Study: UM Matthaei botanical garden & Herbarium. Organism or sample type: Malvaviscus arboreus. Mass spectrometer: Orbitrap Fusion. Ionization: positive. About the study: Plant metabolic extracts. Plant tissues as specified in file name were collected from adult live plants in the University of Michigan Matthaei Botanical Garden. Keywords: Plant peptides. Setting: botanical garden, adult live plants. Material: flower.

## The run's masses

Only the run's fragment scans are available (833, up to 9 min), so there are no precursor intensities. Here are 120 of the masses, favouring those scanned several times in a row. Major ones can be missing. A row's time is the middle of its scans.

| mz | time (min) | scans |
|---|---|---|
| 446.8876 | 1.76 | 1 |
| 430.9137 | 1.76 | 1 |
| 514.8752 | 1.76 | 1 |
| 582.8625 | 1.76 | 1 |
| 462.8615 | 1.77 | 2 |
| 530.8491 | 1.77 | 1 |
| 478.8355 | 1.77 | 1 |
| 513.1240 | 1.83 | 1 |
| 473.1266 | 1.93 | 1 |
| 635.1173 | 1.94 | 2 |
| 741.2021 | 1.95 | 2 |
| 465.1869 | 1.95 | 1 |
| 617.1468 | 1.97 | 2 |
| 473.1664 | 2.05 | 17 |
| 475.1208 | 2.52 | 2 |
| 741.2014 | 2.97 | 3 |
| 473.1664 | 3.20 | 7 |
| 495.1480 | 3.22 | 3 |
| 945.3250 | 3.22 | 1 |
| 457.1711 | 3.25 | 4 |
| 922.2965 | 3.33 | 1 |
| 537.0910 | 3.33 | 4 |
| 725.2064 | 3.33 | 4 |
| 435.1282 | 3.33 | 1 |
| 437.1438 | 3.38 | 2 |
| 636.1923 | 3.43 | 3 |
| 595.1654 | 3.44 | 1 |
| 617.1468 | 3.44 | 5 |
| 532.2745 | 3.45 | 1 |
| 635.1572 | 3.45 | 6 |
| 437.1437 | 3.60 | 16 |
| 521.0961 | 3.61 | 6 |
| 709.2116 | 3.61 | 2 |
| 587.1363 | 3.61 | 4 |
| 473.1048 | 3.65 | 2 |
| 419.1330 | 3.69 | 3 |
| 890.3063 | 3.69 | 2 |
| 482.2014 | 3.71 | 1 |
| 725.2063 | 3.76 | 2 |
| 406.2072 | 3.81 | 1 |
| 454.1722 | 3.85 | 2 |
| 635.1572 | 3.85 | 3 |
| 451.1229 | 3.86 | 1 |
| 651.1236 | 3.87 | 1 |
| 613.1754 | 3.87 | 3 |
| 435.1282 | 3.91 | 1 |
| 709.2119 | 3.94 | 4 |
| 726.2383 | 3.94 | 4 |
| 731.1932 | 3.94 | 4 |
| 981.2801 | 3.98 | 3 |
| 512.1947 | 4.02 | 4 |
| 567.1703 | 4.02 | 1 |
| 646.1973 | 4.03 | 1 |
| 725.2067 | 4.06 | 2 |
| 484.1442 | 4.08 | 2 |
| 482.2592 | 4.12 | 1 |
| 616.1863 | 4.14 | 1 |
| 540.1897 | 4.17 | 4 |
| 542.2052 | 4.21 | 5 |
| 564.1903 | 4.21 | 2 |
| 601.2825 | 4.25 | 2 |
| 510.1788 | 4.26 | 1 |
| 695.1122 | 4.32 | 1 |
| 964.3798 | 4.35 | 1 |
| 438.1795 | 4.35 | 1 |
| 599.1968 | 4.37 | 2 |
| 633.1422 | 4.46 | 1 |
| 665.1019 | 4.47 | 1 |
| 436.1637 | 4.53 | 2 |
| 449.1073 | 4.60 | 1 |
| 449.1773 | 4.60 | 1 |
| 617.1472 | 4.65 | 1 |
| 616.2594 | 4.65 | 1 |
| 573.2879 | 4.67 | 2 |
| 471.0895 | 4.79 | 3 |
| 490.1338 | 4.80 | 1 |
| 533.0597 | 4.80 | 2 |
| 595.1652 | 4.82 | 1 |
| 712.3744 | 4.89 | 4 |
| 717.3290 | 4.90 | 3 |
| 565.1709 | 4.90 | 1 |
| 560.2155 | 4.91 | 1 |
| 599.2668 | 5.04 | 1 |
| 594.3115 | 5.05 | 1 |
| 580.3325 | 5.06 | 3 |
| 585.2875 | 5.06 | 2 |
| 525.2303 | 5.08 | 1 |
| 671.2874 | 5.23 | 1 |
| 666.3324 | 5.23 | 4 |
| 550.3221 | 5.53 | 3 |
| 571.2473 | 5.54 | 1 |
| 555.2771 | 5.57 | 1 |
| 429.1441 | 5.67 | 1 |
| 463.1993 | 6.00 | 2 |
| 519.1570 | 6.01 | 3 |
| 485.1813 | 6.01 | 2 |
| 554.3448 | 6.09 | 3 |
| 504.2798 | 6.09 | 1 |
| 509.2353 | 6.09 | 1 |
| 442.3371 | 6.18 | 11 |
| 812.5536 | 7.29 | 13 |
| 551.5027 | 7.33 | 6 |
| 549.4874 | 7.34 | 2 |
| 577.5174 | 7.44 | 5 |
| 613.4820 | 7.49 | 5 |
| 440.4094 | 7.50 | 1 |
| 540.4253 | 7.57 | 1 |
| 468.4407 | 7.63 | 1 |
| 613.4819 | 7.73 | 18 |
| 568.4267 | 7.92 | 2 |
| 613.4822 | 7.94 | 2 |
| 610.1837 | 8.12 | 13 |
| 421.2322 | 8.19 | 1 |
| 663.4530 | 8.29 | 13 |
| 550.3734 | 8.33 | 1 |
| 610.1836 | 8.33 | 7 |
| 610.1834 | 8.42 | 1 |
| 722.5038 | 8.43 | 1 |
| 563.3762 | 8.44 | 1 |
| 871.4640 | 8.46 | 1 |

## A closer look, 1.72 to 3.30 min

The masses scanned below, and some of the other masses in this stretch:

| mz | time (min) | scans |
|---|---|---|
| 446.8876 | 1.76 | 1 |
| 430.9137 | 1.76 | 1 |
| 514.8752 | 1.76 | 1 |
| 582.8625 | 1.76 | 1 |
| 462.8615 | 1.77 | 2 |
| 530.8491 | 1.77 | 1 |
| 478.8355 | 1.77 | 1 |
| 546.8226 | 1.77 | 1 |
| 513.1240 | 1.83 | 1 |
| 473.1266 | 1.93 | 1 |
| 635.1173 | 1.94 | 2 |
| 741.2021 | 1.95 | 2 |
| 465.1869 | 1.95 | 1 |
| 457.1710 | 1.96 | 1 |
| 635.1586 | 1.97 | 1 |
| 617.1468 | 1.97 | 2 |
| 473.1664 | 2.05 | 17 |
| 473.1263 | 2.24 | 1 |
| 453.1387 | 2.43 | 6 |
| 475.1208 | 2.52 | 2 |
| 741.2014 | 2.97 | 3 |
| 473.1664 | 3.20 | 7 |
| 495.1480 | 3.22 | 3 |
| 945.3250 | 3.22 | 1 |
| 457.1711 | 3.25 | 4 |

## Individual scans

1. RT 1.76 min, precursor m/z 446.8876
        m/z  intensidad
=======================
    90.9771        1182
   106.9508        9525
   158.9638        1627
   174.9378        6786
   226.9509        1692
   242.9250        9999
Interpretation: Reads as inorganic or metal-containing ion. (p = 0.80)

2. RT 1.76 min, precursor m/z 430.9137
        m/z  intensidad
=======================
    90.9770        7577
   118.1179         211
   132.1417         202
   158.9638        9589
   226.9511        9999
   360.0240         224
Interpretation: Reads as salt cluster ion. (p = 0.80)

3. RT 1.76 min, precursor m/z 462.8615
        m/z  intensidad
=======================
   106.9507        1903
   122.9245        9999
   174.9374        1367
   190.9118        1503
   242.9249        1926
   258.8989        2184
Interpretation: Reads as inorganic or metal-containing ion. (p = 0.80)

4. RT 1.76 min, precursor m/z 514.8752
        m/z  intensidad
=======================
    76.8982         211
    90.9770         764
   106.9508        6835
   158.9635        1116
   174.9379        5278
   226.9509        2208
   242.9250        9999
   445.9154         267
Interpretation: Reads as inorganic or metal-containing ion. (p = 0.80)

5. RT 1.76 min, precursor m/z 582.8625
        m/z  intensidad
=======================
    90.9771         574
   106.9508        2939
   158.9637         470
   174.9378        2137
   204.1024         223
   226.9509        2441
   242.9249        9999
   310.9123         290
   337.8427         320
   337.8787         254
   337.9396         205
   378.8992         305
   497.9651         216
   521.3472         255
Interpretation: Reads as inorganic or metal-containing ion. (p = 0.80)

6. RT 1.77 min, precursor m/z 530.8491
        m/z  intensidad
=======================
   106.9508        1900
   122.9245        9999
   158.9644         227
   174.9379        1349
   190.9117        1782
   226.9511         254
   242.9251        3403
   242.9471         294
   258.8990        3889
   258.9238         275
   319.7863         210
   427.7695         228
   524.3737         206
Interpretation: Reads as inorganic or metal-containing ion. (p = 0.80)

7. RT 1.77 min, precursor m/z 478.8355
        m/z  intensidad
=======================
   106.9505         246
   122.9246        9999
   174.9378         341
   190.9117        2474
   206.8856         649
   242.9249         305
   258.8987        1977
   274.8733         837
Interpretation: Reads as inorganic or metal-containing ion. (p = 0.80)

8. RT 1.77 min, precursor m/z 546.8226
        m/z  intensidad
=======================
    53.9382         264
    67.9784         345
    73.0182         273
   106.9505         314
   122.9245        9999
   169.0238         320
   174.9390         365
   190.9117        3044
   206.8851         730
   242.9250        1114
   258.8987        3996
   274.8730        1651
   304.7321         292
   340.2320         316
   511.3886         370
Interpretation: Reads as inorganic or metal-containing ion. (p = 0.80)

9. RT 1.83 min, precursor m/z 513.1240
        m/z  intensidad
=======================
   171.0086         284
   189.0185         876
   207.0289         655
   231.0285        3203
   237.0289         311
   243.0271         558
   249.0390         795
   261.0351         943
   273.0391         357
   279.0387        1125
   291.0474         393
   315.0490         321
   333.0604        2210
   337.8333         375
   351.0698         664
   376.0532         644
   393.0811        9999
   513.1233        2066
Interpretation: Mass differences fit C6H12O6 to 333.0604. Formula candidates: C16H26N4O13P+, score 0.45. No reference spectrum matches.

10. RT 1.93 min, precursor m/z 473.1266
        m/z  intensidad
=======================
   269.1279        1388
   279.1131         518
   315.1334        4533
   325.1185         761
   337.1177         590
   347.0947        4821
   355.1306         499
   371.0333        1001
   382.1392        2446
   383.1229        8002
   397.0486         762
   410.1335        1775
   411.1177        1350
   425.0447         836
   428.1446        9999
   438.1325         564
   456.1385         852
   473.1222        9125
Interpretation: Formula candidates: C23H20F3N4O2S+, score 0.19. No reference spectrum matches.

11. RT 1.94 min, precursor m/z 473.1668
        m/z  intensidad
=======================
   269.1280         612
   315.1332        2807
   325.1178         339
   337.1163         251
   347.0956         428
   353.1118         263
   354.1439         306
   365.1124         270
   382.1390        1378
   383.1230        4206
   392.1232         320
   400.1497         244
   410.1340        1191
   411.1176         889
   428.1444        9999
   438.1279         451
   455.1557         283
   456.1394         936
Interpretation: Likely formula C22H24N4O8 ([M+H]+, ion C22H25N4O8+). (p = 0.99). Class: Carboxylic acids and derivatives.
Peaks:
- m/z 456.1394 C22H22N3O8+
- m/z 438.1279 C22H20N3O7+
- m/z 428.1444 C21H22N3O7+
- m/z 411.1176 C21H19N2O7+
- m/z 410.1340 C21H20N3O6+
- m/z 383.1230 C20H19N2O6+
- m/z 382.1390 C20H20N3O5+
- m/z 315.1332 C17H19N2O4+
- m/z 269.1280 C16H17N2O2+
Possible structures for C22H24N4O8 [M+H]+ (probability):
- 20% NC(=O)C(O)C1NC(=O)C(N)Cc2ccc(O)c(c2)Oc2cccc(c2)CC(C(=O)O)NC1=O
- 12% NC(=O)C(O)C1N=C(O)C(N)Cc2ccc(O)c(c2)Oc2ccc(cc2)CC(C(=O)O)N=C1O
- 68% other

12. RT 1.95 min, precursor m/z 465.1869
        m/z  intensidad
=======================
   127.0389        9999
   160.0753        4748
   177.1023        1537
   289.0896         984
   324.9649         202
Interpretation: Ion formula probably C22H29N2O9+. This ion alone may not settle the call. (p = 0.82).
Peaks:
- m/z 177.1023 C10H13N2O+
- m/z 160.0753 C10H10NO+
- m/z 127.0389 C6H7O3+

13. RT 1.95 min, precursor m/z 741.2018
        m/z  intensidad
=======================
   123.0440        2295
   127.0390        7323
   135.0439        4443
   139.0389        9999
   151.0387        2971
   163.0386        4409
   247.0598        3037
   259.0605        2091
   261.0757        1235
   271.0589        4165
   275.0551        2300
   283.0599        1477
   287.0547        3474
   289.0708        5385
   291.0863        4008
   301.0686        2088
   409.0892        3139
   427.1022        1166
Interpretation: Likely formula C36H36O17 ([M+H]+, ion C36H37O17+). (p = 0.99). Class: Flavonoids.
Peaks:
- m/z 427.1022 C22H19O9+
- m/z 291.0863 C15H15O6+
- m/z 289.0708 C15H13O6+
- m/z 287.0547 C15H11O6+
- m/z 283.0599 C16H11O5+
- m/z 275.0551 C14H11O6+
- m/z 261.0757 C14H13O5+
- m/z 259.0605 C14H11O5+
- m/z 247.0598 C13H11O5+
- m/z 163.0386 C9H7O3+
- m/z 151.0387 C8H7O3+
- m/z 139.0389 C7H7O3+
- m/z 135.0439 C8H7O2+
- m/z 127.0390 C6H7O3+
- m/z 123.0440 C7H7O2+
Possible structures for C36H36O17 [M+H]+ (probability):
- 6% 7-O-Glucopyranosylcatechin-(4alpha->8)-catechin, OCC1OC(Oc2cc(O)c3c(c2)OC(c2ccc(O)c(O)c2)C(O)C3c2c(O)cc(O)c3c2OC(c2ccc(O)c(O)c2)C(O)C3)C(O)C(O)C1O
- 5% OCC1OC(OC2C(c3ccc(O)c(O)c3)Oc3cc(O)cc(O)c3C2c2c(O)cc(O)c3c2OC(c2ccc(O)c(O)c2)C(O)C3)C(O)C(O)C1O
- 89% other

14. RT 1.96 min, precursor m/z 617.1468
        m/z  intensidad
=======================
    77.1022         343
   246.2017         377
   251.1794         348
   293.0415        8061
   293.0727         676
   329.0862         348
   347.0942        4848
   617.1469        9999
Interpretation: The ion is C27H30NaO15+. (p = 0.91).
Peaks:
- m/z 617.1469 C27H30NaO15+ (precursor)
- m/z 347.0942 C12H20NaO10+
- m/z 293.0727 C7H17O12+
- m/z 293.0415 C15H10NaO5+
- m/z 251.1794 C19H23+
Possible structures for C27H30O15 [M+Na]+ (probability):
- 17% genistin 7-gentiobioside, O=c1c(-c2ccc(O)cc2)coc2cc(OC3OC(COC4OC(CO)C(O)C(O)C4O)C(O)C(O)C3O)cc(O)c12
- 7% O=c1c(-c2ccc(O)cc2)coc2cc(OC3OC(CO)C(O)C(O)C3OC3OC(CO)C(O)C(O)C3O)cc(O)c12
- 5% O=c1cc(-c2ccccc2)oc2cc(O)c(OC3OC(CO)C(OC4OC(CO)C(O)C(O)C4O)C(O)C3O)c(O)c12
- 5% O=c1cc(-c2ccc(O)cc2)oc2cc(OC3OC(COC4OC(O)C(O)C(O)C4CO)C(O)C(O)C3O)cc(O)c12
- 66% other

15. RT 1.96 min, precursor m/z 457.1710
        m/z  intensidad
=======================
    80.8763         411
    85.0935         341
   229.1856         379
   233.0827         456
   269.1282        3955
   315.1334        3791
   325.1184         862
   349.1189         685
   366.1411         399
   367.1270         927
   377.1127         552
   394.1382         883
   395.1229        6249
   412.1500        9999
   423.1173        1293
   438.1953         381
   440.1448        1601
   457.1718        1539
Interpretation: [M+H]+ of C22H24N4O7; a weak lead is NC(=O)CC1NC(=O)C(N)Cc2ccc(O)c(c2)Oc2ccc(cc2)CC(C(=O)O)NC1=O or something close to it. (p = 0.52). Class: Carboxylic acids and derivatives.
Peaks:
- m/z 457.1718 C22H25N4O7+ (precursor)
- m/z 440.1448 C22H22N3O7+
- m/z 412.1500 C21H22N3O6+
- m/z 395.1229 C21H19N2O6+
- m/z 394.1382 C21H20N3O5+
- m/z 377.1127 C21H17N2O5+
- m/z 367.1270 C15H19N4O7+
- m/z 349.1189 C20H17N2O4+
- m/z 325.1184 C18H17N2O4+
- m/z 315.1334 C17H19N2O4+
- m/z 269.1282 C16H17N2O2+
- m/z 233.0827 C14H9N4+
Possible structures for C22H24N4O7 [M+H]+ (probability):
- 18% NC(=O)CC1NC(=O)C(N)Cc2ccc(O)c(c2)Oc2ccc(cc2)CC(C(=O)O)NC1=O
- 18% NC(=O)CC1NC(=O)C(N)Cc2ccc(O)c(c2)Oc2cccc(c2)CC(C(=O)O)NC1=O
- 64% other

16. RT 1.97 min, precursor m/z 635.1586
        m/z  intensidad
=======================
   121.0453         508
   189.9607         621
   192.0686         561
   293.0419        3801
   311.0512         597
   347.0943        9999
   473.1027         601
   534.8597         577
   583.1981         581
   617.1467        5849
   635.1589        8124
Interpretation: Likely formula C27H32O16 ([M+Na]+, ion C27H32NaO16+). (p = 0.98).
Peaks:
- m/z 635.1589 C27H32NaO16+ (precursor)
- m/z 617.1467 C27H30NaO15+
- m/z 347.0943 C12H20NaO10+
- m/z 293.0419 C15H10NaO5+

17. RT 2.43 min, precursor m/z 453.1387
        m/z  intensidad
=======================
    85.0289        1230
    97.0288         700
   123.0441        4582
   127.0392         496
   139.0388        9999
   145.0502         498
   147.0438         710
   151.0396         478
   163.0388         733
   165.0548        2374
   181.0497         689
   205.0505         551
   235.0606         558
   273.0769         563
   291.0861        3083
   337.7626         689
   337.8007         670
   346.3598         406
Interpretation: Likely formula C21H24O11 ([M+H]+, ion C21H25O11+). (p = 0.96). Class: Flavonoids.
Peaks:
- m/z 291.0861 C15H15O6+
- m/z 273.0769 C15H13O5+
- m/z 235.0606 C12H11O5+
- m/z 205.0505 C11H9O4+
- m/z 181.0497 C9H9O4+
- m/z 165.0548 C9H9O3+
- m/z 163.0388 C9H7O3+
- m/z 151.0396 C8H7O3+
- m/z 147.0438 C9H7O2+
- m/z 145.0502 C6H9O4+
- m/z 139.0388 C7H7O3+
- m/z 127.0392 C6H7O3+
- m/z 123.0441 C7H7O2+
- m/z 97.0288 C5H5O2+
- m/z 85.0289 C4H5O2+
Possible structures for C21H24O11 [M+H]+ (probability):
- 50% Catechin 7-O-glucopyranoside, OCC1OC(Oc2cc(O)c3c(c2)OC(c2ccc(O)c(O)c2)C(O)C3)C(O)C(O)C1O
- 17% Catechin-5-O-glucoside, OCC1OC(Oc2cc(O)cc3c2CC(O)C(c2ccc(O)c(O)c2)O3)C(O)C(O)C1O
- 7% Catechin 4'-O-glucopyranoside, OCC1OC(Oc2ccc(C3Oc4cc(O)cc(O)c4CC3O)cc2O)C(O)C(O)C1O
- 5% Catechin 3'-glucoside, OCC1OC(Oc2cc(C3Oc4cc(O)cc(O)c4CC3O)ccc2O)C(O)C(O)C1O
- 21% other

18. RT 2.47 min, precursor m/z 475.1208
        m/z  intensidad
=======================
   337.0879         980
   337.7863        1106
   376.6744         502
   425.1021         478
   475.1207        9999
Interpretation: The ion is C21H24NaO11+. This ion alone may not settle the call.

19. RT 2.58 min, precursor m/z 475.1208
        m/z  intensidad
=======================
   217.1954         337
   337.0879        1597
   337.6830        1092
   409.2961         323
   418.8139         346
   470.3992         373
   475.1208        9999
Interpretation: The ion is C21H24NaO11+. This ion alone may not settle the call.

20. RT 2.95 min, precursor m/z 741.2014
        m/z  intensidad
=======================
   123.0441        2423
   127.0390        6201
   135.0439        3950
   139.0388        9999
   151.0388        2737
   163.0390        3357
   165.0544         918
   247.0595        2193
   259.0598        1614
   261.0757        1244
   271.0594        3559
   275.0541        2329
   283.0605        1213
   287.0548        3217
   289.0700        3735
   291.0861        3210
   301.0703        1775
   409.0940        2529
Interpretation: Likely formula C36H36O17 ([M+H]+, ion C36H37O17+). (p = 0.99). Class: Flavonoids.
Peaks:
- m/z 409.0940 C22H17O8+
- m/z 301.0703 C16H13O6+
- m/z 291.0861 C15H15O6+
- m/z 289.0700 C15H13O6+
- m/z 287.0548 C15H11O6+
- m/z 283.0605 C16H11O5+
- m/z 275.0541 C14H11O6+
- m/z 271.0594 C15H11O5+
- m/z 261.0757 C14H13O5+
- m/z 259.0598 C14H11O5+
- m/z 247.0595 C13H11O5+
- m/z 165.0544 C9H9O3+
- m/z 163.0390 C9H7O3+
- m/z 151.0388 C8H7O3+
- m/z 139.0388 C7H7O3+
- m/z 135.0439 C8H7O2+
- m/z 127.0390 C6H7O3+
- m/z 123.0441 C7H7O2+
Possible structures for C36H36O17 [M+H]+ (probability):
- 6% 7-O-Glucopyranosylcatechin-(4alpha->8)-catechin, OCC1OC(Oc2cc(O)c3c(c2)OC(c2ccc(O)c(O)c2)C(O)C3c2c(O)cc(O)c3c2OC(c2ccc(O)c(O)c2)C(O)C3)C(O)C(O)C1O
- 5% OCC1OC(OC2C(c3ccc(O)c(O)c3)Oc3cc(O)cc(O)c3C2c2c(O)cc(O)c3c2OC(c2ccc(O)c(O)c2)C(O)C3)C(O)C(O)C1O
- 89% other

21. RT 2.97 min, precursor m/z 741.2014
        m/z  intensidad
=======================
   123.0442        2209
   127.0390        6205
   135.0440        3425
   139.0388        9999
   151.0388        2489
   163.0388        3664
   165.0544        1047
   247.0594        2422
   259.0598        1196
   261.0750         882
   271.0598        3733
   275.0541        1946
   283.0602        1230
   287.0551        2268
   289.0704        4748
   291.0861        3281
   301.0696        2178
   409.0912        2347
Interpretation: Likely formula C36H36O17 ([M+H]+, ion C36H37O17+). (p = 0.99). Class: Flavonoids.
Peaks:
- m/z 409.0912 C22H17O8+
- m/z 301.0696 C16H13O6+
- m/z 291.0861 C15H15O6+
- m/z 289.0704 C15H13O6+
- m/z 287.0551 C15H11O6+
- m/z 283.0602 C16H11O5+
- m/z 275.0541 C14H11O6+
- m/z 271.0598 C15H11O5+
- m/z 261.0750 C14H13O5+
- m/z 259.0598 C14H11O5+
- m/z 247.0594 C13H11O5+
- m/z 165.0544 C9H9O3+
- m/z 163.0388 C9H7O3+
- m/z 151.0388 C8H7O3+
- m/z 139.0388 C7H7O3+
- m/z 135.0440 C8H7O2+
- m/z 127.0390 C6H7O3+
- m/z 123.0442 C7H7O2+
Possible structures for C36H36O17 [M+H]+ (probability):
- 6% 7-O-Glucopyranosylcatechin-(4alpha->8)-catechin, OCC1OC(Oc2cc(O)c3c(c2)OC(c2ccc(O)c(O)c2)C(O)C3c2c(O)cc(O)c3c2OC(c2ccc(O)c(O)c2)C(O)C3)C(O)C(O)C1O
- 5% OCC1OC(OC2C(c3ccc(O)c(O)c3)Oc3cc(O)cc(O)c3C2c2c(O)cc(O)c3c2OC(c2ccc(O)c(O)c2)C(O)C3)C(O)C(O)C1O
- 89% other

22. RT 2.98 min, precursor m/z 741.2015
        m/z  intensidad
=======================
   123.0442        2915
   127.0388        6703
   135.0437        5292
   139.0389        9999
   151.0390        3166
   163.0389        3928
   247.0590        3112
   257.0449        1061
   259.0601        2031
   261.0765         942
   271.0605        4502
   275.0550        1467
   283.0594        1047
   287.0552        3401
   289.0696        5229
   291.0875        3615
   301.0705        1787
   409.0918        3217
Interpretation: Likely formula C36H36O17 ([M+H]+, ion C36H37O17+). (p = 0.99). Class: Flavonoids.
Peaks:
- m/z 409.0918 C22H17O8+
- m/z 301.0705 C16H13O6+
- m/z 291.0875 C15H15O6+
- m/z 289.0696 C15H13O6+
- m/z 287.0552 C15H11O6+
- m/z 283.0594 C16H11O5+
- m/z 275.0550 C14H11O6+
- m/z 271.0605 C15H11O5+
- m/z 261.0765 C14H13O5+
- m/z 259.0601 C14H11O5+
- m/z 257.0449 C14H9O5+
- m/z 247.0590 C13H11O5+
- m/z 163.0389 C9H7O3+
- m/z 151.0390 C8H7O3+
- m/z 139.0389 C7H7O3+
- m/z 135.0437 C8H7O2+
- m/z 127.0388 C6H7O3+
- m/z 123.0442 C7H7O2+
Possible structures for C36H36O17 [M+H]+ (probability):
- 6% 7-O-Glucopyranosylcatechin-(4alpha->8)-catechin, OCC1OC(Oc2cc(O)c3c(c2)OC(c2ccc(O)c(O)c2)C(O)C3c2c(O)cc(O)c3c2OC(c2ccc(O)c(O)c2)C(O)C3)C(O)C(O)C1O
- 5% OCC1OC(OC2C(c3ccc(O)c(O)c3)Oc3cc(O)cc(O)c3C2c2c(O)cc(O)c3c2OC(c2ccc(O)c(O)c2)C(O)C3)C(O)C(O)C1O
- 89% other

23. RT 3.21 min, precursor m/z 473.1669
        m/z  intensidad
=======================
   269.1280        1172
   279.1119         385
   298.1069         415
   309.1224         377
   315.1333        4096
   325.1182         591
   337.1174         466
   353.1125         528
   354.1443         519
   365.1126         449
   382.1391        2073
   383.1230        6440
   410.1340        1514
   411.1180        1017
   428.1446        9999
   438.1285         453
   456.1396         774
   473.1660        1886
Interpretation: Likely formula C22H24N4O8 ([M+H]+, ion C22H25N4O8+). (p = 0.99). Class: Carboxylic acids and derivatives.
Peaks:
- m/z 473.1660 C22H25N4O8+ (precursor)
- m/z 456.1396 C22H22N3O8+
- m/z 438.1285 C22H20N3O7+
- m/z 428.1446 C21H22N3O7+
- m/z 411.1180 C21H19N2O7+
- m/z 410.1340 C21H20N3O6+
- m/z 383.1230 C20H19N2O6+
- m/z 382.1391 C20H20N3O5+
- m/z 365.1126 C20H17N2O5+
- m/z 354.1443 C19H20N3O4+
- m/z 353.1125 C19H17N2O5+
- m/z 337.1174 C19H17N2O4+
- m/z 325.1182 C18H17N2O4+
- m/z 315.1333 C17H19N2O4+
- m/z 298.1069 C17H16NO4+
- m/z 269.1280 C16H17N2O2+
Possible structures for C22H24N4O8 [M+H]+ (probability):
- 16% NC(=O)C(O)C1NC(=O)C(N)Cc2ccc(O)c(c2)Oc2cccc(c2)CC(C(=O)O)NC1=O
- 12% NC(=O)C(O)C1N=C(O)C(N)Cc2ccc(O)c(c2)Oc2ccc(cc2)CC(C(=O)O)N=C1O
- 72% other

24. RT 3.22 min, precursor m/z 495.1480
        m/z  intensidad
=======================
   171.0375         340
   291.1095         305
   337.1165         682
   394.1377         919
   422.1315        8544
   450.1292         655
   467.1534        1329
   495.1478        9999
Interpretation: Elutes with scan 23, and the two masses fit one molecule, C22H24N4O8, as [M+H]+ there and [M+Na]+ here. That would make the ion C22H24N4NaO8+.
Peaks:
- m/z 495.1478 C22H24N4NaO8+ (precursor)
- m/z 467.1534 C21H24N4NaO7+
- m/z 450.1292 C21H21N3NaO7+
- m/z 422.1315 C20H21N3NaO6+
- m/z 394.1377 C19H21N3NaO5+
- m/z 337.1165 C17H18N2NaO4+
Possible structures for C22H24N4O8 [M+Na]+ (probability):
- 27% NC(=O)C(O)C1NC(=O)C(N)Cc2ccc(O)c(c2)Oc2cccc(c2)CC(C(=O)O)NC1=O
- 4% NC(=O)C(O)C1N=C(O)C(N)Cc2ccc(O)c(c2)Oc2ccc(cc2)CC(C(=O)O)N=C1O
- 69% other

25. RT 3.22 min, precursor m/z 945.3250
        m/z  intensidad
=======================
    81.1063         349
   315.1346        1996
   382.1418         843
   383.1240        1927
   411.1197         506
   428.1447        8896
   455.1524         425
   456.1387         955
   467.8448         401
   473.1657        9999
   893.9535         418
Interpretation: Appears at about the same time as scan 23, and together they fit one molecule, C22H24N4O8, as [M+H]+ there and [2M+H]+ here. That would make the ion C44H49N8O16+.

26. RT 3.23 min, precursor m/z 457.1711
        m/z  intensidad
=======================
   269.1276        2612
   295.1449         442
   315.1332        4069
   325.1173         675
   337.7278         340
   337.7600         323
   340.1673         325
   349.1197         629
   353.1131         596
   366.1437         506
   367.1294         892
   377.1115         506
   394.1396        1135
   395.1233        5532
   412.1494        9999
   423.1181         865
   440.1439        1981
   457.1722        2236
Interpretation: [M+H]+ of C22H24N4O7; a weak lead is NC(=O)CC1NC(=O)C(N)Cc2ccc(O)c(c2)Oc2ccc(cc2)CC(C(=O)O)NC1=O or something close to it. (p = 0.52). Class: Carboxylic acids and derivatives.
Peaks:
- m/z 457.1722 C22H25N4O7+ (precursor)
- m/z 440.1439 C22H22N3O7+
- m/z 412.1494 C21H22N3O6+
- m/z 395.1233 C21H19N2O6+
- m/z 394.1396 C21H20N3O5+
- m/z 377.1115 C16H17N4O7+
- m/z 367.1294 C20H19N2O5+
- m/z 366.1437 C20H20N3O4+
- m/z 353.1131 C19H17N2O5+
- m/z 349.1197 C20H17N2O4+
- m/z 325.1173 C18H17N2O4+
- m/z 315.1332 C17H19N2O4+
- m/z 295.1449 C18H19N2O2+
- m/z 269.1276 C16H17N2O2+
Possible structures for C22H24N4O7 [M+H]+ (probability):
- 24% NC(=O)CC1NC(=O)C(N)Cc2ccc(O)c(c2)Oc2ccc(cc2)CC(C(=O)O)NC1=O
- 24% NC(=O)CC1NC(=O)C(N)Cc2ccc(O)c(c2)Oc2cccc(c2)CC(C(=O)O)NC1=O
- 52% other

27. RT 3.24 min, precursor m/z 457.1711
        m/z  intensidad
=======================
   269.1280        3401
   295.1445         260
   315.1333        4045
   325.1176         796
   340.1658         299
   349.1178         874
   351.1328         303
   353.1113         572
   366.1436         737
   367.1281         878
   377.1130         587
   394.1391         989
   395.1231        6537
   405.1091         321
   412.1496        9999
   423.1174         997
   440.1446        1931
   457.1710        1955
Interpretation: [M+H]+ of C22H24N4O7; a weak lead is NC(=O)CC1NC(=O)C(N)Cc2ccc(O)c(c2)Oc2ccc(cc2)CC(C(=O)O)NC1=O or something close to it. (p = 0.52). Class: Carboxylic acids and derivatives.
Peaks:
- m/z 457.1710 C22H25N4O7+ (precursor)
- m/z 440.1446 C22H22N3O7+
- m/z 412.1496 C21H22N3O6+
- m/z 395.1231 C21H19N2O6+
- m/z 394.1391 C21H20N3O5+
- m/z 377.1130 C21H17N2O5+
- m/z 367.1281 C20H19N2O5+
- m/z 366.1436 C20H20N3O4+
- m/z 353.1113 C14H17N4O7+
- m/z 349.1178 C20H17N2O4+
- m/z 325.1176 C18H17N2O4+
- m/z 315.1333 C17H19N2O4+
- m/z 269.1280 C16H17N2O2+
Possible structures for C22H24N4O7 [M+H]+ (probability):
- 24% NC(=O)CC1NC(=O)C(N)Cc2ccc(O)c(c2)Oc2ccc(cc2)CC(C(=O)O)NC1=O
- 24% NC(=O)CC1NC(=O)C(N)Cc2ccc(O)c(c2)Oc2cccc(c2)CC(C(=O)O)NC1=O
- 52% other

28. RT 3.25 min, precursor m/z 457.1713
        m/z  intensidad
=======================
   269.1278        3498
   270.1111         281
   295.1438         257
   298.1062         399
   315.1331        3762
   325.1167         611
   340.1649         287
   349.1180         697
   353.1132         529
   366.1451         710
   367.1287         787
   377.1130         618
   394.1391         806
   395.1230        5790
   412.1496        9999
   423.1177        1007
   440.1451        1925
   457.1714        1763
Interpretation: [M+H]+ of C22H24N4O7; a weak lead is NC(=O)CC1NC(=O)C(N)Cc2ccc(O)c(c2)Oc2ccc(cc2)CC(C(=O)O)NC1=O or something close to it. (p = 0.52). Class: Carboxylic acids and derivatives.
Peaks:
- m/z 457.1714 C22H25N4O7+ (precursor)
- m/z 440.1451 C22H22N3O7+
- m/z 412.1496 C21H22N3O6+
- m/z 395.1230 C21H19N2O6+
- m/z 394.1391 C21H20N3O5+
- m/z 377.1130 C21H17N2O5+
- m/z 367.1287 C20H19N2O5+
- m/z 366.1451 C20H20N3O4+
- m/z 353.1132 C19H17N2O5+
- m/z 349.1180 C20H17N2O4+
- m/z 315.1331 C17H19N2O4+
- m/z 269.1278 C16H17N2O2+
Possible structures for C22H24N4O7 [M+H]+ (probability):
- 24% NC(=O)CC1NC(=O)C(N)Cc2ccc(O)c(c2)Oc2ccc(cc2)CC(C(=O)O)NC1=O
- 24% NC(=O)CC1NC(=O)C(N)Cc2ccc(O)c(c2)Oc2cccc(c2)CC(C(=O)O)NC1=O
- 52% other

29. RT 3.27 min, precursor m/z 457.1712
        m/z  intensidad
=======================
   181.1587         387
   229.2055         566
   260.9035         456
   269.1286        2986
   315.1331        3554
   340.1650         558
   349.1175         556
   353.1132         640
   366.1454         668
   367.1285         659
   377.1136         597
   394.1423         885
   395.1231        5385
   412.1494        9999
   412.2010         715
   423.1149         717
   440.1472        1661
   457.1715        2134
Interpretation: [M+H]+ of C22H24N4O7; a weak lead is NC(=O)CC1NC(=O)C(N)Cc2ccc(O)c(c2)Oc2ccc(cc2)CC(C(=O)O)NC1=O or something close to it. (p = 0.52). Class: Carboxylic acids and derivatives.
Peaks:
- m/z 457.1715 C22H25N4O7+ (precursor)
- m/z 440.1472 C22H22N3O7+
- m/z 412.1494 C21H22N3O6+
- m/z 395.1231 C21H19N2O6+
- m/z 377.1136 C21H17N2O5+
- m/z 367.1285 C20H19N2O5+
- m/z 366.1454 C20H20N3O4+
- m/z 353.1132 C19H17N2O5+
- m/z 349.1175 C20H17N2O4+
- m/z 340.1650 C19H22N3O3+
- m/z 315.1331 C17H19N2O4+
- m/z 269.1286 C16H17N2O2+
Possible structures for C22H24N4O7 [M+H]+ (probability):
- 24% NC(=O)CC1NC(=O)C(N)Cc2ccc(O)c(c2)Oc2ccc(cc2)CC(C(=O)O)NC1=O
- 24% NC(=O)CC1NC(=O)C(N)Cc2ccc(O)c(c2)Oc2cccc(c2)CC(C(=O)O)NC1=O
- 52% other

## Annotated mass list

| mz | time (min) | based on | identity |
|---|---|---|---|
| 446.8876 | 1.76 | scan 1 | probably an inorganic or metal-containing ion |
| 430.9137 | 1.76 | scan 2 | probably a salt cluster ion |
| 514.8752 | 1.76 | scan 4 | probably an inorganic or metal-containing ion |
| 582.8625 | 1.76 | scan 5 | probably an inorganic or metal-containing ion |
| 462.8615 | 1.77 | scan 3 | probably an inorganic or metal-containing ion |
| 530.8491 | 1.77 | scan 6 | probably an inorganic or metal-containing ion |
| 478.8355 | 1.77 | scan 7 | probably an inorganic or metal-containing ion |
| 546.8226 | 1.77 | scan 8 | probably an inorganic or metal-containing ion |
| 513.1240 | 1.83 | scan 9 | not assigned |
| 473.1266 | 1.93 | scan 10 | not assigned |
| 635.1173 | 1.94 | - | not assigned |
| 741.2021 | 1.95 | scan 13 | probably C36H36O17 [M+H]+ |
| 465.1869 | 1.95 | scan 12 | tentatively C22H29N2O9+ |
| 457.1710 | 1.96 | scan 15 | tentatively NC(=O)CC1NC(=O)C(N)Cc2ccc(O)c(c2)Oc2ccc(cc2)CC(C(=O)O)NC1=O or an isomer, C22H24N4O7 [M+H]+ |
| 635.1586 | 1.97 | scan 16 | probably C27H32O16 [M+Na]+ |
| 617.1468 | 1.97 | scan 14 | C27H30NaO15+ |
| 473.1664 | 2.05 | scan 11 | probably C22H24N4O8 [M+H]+ |
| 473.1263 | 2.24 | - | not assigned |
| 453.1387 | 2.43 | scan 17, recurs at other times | probably C21H24O11 [M+H]+ (perhaps background, or a peak's tail) |
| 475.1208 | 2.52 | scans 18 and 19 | probably C21H24NaO11+ |
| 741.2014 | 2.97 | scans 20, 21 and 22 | probably C36H36O17 [M+H]+ |
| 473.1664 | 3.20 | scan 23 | probably C22H24N4O8 [M+H]+ |
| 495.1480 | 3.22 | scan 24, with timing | probably [M+Na]+ of the molecule that gives 473.1664 (C22H24N4O8) |
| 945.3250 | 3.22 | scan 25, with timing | probably [2M+H]+ of the molecule that gives 473.1664 (C22H24N4O8) |
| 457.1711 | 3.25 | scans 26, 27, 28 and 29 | tentatively NC(=O)CC1NC(=O)C(N)Cc2ccc(O)c(c2)Oc2ccc(cc2)CC(C(=O)O)NC1=O or an isomer, C22H24N4O7 [M+H]+ |

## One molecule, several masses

- At 3.20 min, 3 masses probably come from one molecule, C22H24N4O8: 473.1664 [M+H]+, 495.1480 [M+Na]+ and 945.3250 [2M+H]+.